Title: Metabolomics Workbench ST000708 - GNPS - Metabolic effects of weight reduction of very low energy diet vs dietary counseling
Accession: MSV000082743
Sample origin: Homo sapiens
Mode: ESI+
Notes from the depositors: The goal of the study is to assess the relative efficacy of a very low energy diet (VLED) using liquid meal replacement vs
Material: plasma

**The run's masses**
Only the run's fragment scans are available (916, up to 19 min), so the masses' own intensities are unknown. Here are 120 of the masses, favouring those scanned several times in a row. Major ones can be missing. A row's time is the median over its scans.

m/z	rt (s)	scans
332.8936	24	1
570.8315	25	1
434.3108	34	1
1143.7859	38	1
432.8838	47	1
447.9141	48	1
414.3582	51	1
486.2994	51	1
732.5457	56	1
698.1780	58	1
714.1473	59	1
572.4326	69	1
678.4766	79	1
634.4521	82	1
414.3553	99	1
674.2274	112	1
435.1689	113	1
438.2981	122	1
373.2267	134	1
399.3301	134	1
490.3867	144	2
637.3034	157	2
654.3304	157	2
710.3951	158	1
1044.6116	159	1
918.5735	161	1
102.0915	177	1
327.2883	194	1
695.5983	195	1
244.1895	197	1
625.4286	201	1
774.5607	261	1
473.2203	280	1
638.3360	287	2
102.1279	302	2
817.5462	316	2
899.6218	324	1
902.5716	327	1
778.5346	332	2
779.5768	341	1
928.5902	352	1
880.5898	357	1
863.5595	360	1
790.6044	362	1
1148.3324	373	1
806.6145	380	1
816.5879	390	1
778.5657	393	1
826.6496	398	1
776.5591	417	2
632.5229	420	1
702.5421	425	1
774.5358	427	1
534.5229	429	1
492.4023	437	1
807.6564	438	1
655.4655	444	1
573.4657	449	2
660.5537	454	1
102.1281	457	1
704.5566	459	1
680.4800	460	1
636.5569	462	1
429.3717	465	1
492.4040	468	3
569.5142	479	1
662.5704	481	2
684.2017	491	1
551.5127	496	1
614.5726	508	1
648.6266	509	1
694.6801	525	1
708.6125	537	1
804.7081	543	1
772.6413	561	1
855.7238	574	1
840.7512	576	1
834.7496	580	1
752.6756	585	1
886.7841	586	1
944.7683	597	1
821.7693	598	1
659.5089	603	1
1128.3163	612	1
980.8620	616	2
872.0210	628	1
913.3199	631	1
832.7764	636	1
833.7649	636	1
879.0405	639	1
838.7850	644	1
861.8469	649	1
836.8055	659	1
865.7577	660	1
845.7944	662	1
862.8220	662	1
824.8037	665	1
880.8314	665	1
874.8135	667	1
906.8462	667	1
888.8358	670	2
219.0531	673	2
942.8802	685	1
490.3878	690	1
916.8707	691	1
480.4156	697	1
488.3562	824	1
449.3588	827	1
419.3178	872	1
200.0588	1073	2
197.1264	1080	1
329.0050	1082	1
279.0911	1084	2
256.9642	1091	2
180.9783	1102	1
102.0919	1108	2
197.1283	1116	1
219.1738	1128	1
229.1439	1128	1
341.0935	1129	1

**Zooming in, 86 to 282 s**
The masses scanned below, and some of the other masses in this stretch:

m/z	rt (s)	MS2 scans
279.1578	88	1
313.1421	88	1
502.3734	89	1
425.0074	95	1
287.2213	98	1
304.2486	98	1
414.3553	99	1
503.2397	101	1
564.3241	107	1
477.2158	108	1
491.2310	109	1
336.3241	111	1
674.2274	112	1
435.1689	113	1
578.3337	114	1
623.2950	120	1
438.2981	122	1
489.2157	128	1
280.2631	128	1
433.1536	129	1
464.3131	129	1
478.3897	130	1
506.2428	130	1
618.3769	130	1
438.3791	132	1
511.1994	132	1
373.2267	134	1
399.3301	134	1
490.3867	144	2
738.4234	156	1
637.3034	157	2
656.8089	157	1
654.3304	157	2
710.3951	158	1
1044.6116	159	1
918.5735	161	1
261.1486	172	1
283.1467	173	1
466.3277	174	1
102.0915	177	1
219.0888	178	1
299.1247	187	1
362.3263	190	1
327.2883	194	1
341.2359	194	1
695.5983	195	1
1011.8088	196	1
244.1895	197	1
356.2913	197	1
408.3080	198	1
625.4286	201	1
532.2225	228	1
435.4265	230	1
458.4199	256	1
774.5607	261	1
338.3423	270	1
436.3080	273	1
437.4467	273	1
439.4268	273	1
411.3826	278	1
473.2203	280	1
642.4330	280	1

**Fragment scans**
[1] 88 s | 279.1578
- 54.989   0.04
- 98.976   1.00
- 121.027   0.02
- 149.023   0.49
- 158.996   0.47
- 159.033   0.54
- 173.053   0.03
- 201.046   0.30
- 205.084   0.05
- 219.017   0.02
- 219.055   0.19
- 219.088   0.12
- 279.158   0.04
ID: Likely calcium adduct ion: CaC10H27N2O4+. (p = 0.73)

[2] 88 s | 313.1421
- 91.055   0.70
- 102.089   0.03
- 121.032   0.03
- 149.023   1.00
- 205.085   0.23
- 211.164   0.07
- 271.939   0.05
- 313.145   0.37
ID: Likely Benzyl butyl phthalate, CCCCOC(=O)c1ccccc1C(=O)OCc1ccccc1 or a close isomer (C19H20O4, [M+H]+). A better scan would help confirm this. (p = 0.77).
Fragment ions: 313.145: C19H21O4+ precursor | 205.085: C12H13O3+ loss of C7H8O | 149.023: C8H5O3+ loss of C11H16O

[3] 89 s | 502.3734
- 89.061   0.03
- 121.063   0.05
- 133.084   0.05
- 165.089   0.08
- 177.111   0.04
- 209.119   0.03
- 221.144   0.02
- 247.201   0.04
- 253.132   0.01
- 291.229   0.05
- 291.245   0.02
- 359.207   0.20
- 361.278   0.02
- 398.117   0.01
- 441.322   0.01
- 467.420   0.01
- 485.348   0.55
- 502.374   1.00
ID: C27H52NO7+; most likely C27H48O7 as [M+NH4]+. No structure assigned. A better scan would help confirm this. (p = 0.79).
Fragment ions: 502.374: C27H52NO7+ precursor | 485.348: C27H49O7+ loss of NH3 | 359.207: C18H31O7+ loss of C9H21N
Candidates for C27H48O7 [M+NH4]+, with the chance of each: CCCCCCC(C)(C)c1ccc(OCCOCCOCCOCCOCCOCCO)cc1, p=36% | not listed, p=64%

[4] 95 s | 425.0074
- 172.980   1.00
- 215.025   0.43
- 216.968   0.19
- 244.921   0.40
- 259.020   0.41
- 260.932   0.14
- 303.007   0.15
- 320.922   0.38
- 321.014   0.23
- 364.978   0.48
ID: Likely inorganic or metal-containing ion. (p = 0.65)

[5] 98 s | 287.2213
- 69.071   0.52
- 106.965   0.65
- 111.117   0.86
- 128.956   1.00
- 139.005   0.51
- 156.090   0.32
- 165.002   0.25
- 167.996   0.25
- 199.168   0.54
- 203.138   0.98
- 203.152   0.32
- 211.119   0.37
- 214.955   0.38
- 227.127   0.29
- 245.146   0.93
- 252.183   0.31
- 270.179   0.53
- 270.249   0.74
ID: Best ion formula, uncertain: C16H31O4+.

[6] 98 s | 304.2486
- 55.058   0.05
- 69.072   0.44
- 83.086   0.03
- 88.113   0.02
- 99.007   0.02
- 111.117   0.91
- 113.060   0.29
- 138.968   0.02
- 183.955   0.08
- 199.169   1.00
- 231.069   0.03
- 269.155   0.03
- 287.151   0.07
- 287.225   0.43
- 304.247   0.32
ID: Low-mass fragments fit 111.117 C8H15+.

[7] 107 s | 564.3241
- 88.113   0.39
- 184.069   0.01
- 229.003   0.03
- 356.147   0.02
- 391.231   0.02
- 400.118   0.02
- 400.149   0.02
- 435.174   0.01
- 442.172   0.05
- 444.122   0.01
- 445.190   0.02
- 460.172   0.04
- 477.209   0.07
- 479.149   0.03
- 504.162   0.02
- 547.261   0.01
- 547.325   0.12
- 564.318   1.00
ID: Formula candidates: C25H52NNaO9P+, score 0.21. Low-mass fragments fit 88.113 C5H14N+.

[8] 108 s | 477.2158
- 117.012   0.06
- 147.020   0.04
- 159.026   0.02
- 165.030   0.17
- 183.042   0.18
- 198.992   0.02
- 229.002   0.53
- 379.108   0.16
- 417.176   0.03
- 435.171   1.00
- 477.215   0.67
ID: Best ion formula, uncertain: C22H39O7P2+. (p = 0.74).
Fragment ions: 477.215: C22H39O7P2+ precursor | 435.171: C19H33O7P2+ loss of C3H6 | 379.108: C15H25O7P2+ loss of C7H14 | 229.002: C5H11O6P2+ | 165.030: C5H10O4P+ | 147.020: C5H8O3P+

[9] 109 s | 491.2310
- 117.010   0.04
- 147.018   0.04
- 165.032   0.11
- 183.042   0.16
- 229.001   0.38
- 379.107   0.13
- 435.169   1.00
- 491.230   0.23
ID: Best ion formula, uncertain: C23H41O7P2+. (p = 0.59). Likely class: Benzene and substituted derivatives.
Fragment ions: 491.230: C23H41O7P2+ precursor | 435.169: C19H33O7P2+ loss of C4H8 | 379.107: C15H25O7P2+ loss of C8H16 | 229.001: C5H11O6P2+ | 165.032: C5H10O4P+

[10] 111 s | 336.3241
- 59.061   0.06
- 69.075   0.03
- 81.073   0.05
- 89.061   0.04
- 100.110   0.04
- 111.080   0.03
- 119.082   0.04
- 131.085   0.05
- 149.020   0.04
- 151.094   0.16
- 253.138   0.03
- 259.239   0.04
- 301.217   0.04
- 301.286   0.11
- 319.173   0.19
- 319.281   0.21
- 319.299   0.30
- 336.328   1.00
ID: Neutral losses: H2O + NH3 to 301.286. Low-mass fragments fit 131.085 C10H11+, 59.061 C2H7N2+.

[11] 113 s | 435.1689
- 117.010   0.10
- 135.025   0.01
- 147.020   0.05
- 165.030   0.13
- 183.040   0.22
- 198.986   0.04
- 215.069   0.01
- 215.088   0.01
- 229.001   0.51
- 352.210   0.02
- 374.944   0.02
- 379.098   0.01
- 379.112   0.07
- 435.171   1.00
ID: Best ion formula, uncertain: C19H33O7P2+. A better scan would help confirm this.

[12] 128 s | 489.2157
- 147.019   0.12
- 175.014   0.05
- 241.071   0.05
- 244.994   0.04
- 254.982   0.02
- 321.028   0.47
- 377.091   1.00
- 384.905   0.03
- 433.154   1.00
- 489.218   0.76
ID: Best ion formula, uncertain: C23H39O7P2+. This ion alone may not settle the call. (p = 0.79).
Fragment ions: 489.218: C23H39O7P2+ precursor | 433.154: C19H31O7P2+ loss of C4H8 | 377.091: C15H23O7P2+ loss of C8H16 | 321.028: C11H15O7P2+ loss of C12H24 | 175.014: C6H8O4P+

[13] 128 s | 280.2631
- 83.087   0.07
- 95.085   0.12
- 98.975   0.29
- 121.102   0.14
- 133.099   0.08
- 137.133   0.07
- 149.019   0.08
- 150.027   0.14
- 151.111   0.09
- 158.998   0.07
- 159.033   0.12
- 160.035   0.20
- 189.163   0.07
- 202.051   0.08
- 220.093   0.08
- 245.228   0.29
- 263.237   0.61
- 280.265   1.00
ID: Neutral losses: NH3 to 263.237. Low-mass fragments fit 137.133 C10H17+, 121.102 C9H13+, 95.085 C7H11+.

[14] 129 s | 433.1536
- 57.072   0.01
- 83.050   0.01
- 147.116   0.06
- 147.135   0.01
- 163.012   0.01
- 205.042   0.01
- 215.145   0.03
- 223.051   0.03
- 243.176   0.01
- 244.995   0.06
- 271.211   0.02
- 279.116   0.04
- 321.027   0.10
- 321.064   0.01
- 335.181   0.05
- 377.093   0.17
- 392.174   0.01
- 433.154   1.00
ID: Best ion formula, uncertain: C24H27NaO4P+. This ion alone may not settle the call.

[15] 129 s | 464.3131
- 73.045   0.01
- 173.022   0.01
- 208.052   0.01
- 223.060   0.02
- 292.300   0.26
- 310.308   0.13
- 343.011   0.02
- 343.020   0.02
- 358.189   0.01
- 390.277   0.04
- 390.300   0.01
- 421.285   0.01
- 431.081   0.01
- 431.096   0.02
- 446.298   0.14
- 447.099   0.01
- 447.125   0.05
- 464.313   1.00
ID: Ion formula C23H47NO6P+; adduct and structure open. A better scan would help confirm this. (p = 0.92).
Fragment ions: 464.313: C23H47NO6P+ precursor | 390.277: C20H41NO4P+ loss of C3H6O2 | 310.308: C20H40NO+ loss of C3H7O5P | 292.300: C20H38N+ loss of C3H9O6P

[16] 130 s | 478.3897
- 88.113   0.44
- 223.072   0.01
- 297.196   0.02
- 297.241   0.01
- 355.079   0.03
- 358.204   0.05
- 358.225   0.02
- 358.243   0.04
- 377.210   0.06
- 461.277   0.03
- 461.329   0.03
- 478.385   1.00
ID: Formula candidates: C29H52NO4+, score 0.29. Low-mass fragments fit 88.113 C5H14N+.

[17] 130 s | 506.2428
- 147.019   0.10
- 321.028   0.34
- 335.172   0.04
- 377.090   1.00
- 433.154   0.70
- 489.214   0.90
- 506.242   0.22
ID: C23H42NO7P2+; most likely C23H38O7P2 as [M+NH4]+. No structure assigned. (p = 0.81).
Fragment ions: 506.242: C23H42NO7P2+ precursor | 489.214: C23H39O7P2+ loss of NH3 | 433.154: C19H31O7P2+ loss of C4H11N | 377.090: C15H23O7P2+ loss of C8H19N | 321.028: C11H15O7P2+ loss of C12H27N | 147.019: C5H8O3P+
Candidates for C23H38O7P2 [M+NH4]+, with the chance of each: CC(C)(C)c1cc(C(C)(C)C)c(OP2OCC3(CO2)COP(=O)(O)OC3)c(C(C)(C)C)c1 (in silico), p=18% | not listed, p=82%

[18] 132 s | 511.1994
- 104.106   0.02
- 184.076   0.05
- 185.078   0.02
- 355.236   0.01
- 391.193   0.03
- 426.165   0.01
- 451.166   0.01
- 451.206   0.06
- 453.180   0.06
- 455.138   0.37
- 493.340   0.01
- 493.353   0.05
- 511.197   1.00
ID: Appears at about the same time as scan 17, and the two masses fit one molecule, C23H38O7P2, as [M+NH4]+ there and [M+Na]+ here. So this ion is probably C23H38NaO7P2+.

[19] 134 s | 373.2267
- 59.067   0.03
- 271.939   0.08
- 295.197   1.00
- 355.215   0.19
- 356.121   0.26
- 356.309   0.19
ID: Formula candidates: C17H33N4O3S+, score 0.34. Neutral losses: H2O to 355.215.

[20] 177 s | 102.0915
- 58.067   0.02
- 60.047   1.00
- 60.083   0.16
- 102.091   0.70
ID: Best ion formula, uncertain: C5H12NO+.

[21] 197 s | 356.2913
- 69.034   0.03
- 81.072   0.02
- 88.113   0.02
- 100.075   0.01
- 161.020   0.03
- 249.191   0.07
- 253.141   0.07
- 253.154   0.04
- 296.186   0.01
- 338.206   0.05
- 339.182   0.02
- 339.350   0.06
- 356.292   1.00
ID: Best ion formula, uncertain: C22H39NNaO+. This ion alone may not settle the call.

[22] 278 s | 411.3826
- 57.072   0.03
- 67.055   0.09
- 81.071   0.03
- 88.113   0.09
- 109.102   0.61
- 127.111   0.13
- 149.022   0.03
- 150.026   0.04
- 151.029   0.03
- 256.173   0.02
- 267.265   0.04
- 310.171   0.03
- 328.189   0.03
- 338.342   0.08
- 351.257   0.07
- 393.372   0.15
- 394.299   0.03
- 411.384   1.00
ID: Best ion formula, uncertain: C26H51O3+. A better scan would help confirm this. (p = 0.77).
Fragment ions: 411.384: C26H51O3+ precursor | 393.372: C26H49O2+ loss of H2O | 127.111: C8H15O+ | 109.102: C8H13+

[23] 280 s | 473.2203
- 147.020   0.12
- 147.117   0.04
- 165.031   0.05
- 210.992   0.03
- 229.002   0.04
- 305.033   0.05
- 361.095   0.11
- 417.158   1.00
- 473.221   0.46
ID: Formula candidates: C23H39O6P2+, score 0.24. Neutral losses: C4H8 to 417.158.

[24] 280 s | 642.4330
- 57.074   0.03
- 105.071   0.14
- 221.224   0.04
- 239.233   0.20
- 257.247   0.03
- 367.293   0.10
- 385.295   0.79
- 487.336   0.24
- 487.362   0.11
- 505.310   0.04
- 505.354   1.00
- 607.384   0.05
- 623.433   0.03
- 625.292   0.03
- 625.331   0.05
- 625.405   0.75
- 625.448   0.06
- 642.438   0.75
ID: Formula candidates: C33H60N3O9+, score 0.36. Neutral losses: NH3 to 625.405. Low-mass fragments fit 105.071 C8H9+.

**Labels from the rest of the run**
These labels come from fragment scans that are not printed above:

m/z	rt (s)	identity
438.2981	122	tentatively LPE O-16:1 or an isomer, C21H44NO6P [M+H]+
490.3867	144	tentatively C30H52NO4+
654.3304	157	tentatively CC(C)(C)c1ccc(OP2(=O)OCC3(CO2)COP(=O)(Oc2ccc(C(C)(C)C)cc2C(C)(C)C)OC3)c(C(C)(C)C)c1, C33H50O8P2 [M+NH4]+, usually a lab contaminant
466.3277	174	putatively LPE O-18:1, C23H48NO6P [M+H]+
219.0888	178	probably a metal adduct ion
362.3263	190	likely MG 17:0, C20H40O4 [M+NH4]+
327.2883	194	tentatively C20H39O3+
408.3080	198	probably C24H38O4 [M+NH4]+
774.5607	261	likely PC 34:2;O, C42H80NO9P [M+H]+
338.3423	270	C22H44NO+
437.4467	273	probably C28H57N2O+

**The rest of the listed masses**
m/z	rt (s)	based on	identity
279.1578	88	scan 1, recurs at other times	probably a calcium adduct ion (perhaps background, or a peak's tail)
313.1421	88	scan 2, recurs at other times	likely Benzyl butyl phthalate or an isomer, C19H20O4 [M+H]+, usually a lab contaminant (perhaps background, or a peak's tail)
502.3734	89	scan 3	probably C27H48O7 [M+NH4]+
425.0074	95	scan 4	probably an inorganic or metal-containing ion
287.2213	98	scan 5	tentatively C16H31O4+
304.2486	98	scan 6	unknown
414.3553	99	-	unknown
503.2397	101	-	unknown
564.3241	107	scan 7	unknown
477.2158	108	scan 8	tentatively C22H39O7P2+
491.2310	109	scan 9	tentatively C23H41O7P2+
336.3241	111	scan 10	unknown
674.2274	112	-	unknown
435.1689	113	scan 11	tentatively C19H33O7P2+
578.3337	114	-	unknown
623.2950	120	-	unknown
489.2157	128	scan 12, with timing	probably [M+H]+ of the molecule that gives 506.2428 (C23H38O7P2)
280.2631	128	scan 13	unknown
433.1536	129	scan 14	tentatively C24H27NaO4P+
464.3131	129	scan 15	probably C23H47NO6P+
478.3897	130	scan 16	unknown
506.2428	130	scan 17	probably C23H38O7P2 [M+NH4]+
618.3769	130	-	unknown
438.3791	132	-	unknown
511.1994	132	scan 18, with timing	probably [M+Na]+ of the molecule that gives 506.2428 (C23H38O7P2)
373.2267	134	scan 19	unknown
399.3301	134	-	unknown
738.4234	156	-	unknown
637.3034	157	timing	probably [M+H]+ of the molecule that gives 654.3304 (C33H50O8P2), usually a lab contaminant
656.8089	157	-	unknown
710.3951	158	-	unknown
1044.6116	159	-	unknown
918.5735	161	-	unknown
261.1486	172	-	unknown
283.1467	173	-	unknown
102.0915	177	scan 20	tentatively C5H12NO+
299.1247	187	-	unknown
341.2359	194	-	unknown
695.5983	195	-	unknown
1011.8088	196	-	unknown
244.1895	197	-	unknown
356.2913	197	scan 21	tentatively C22H39NNaO+
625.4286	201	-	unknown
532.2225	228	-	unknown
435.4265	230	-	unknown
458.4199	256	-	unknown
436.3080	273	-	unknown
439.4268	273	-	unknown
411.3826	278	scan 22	tentatively C26H51O3+
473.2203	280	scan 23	unknown
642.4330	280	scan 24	unknown

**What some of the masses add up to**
- At 130 s, 3 masses probably come from one molecule, C23H38O7P2: 506.2428 [M+NH4]+, 489.2157 [M+H]+ and 511.1994 [M+Na]+.
- At 157 s, 2 masses probably come from one molecule, tentatively CC(C)(C)c1ccc(OP2(=O)OCC3(CO2)COP(=O)(Oc2ccc(C(C)(C)C)cc2C(C)(C)C)OC3)c(C(C)(C)C)c1 (C33H50O8P2), usually a lab contaminant: 654.3304 [M+NH4]+ and 637.3034 [M+H]+.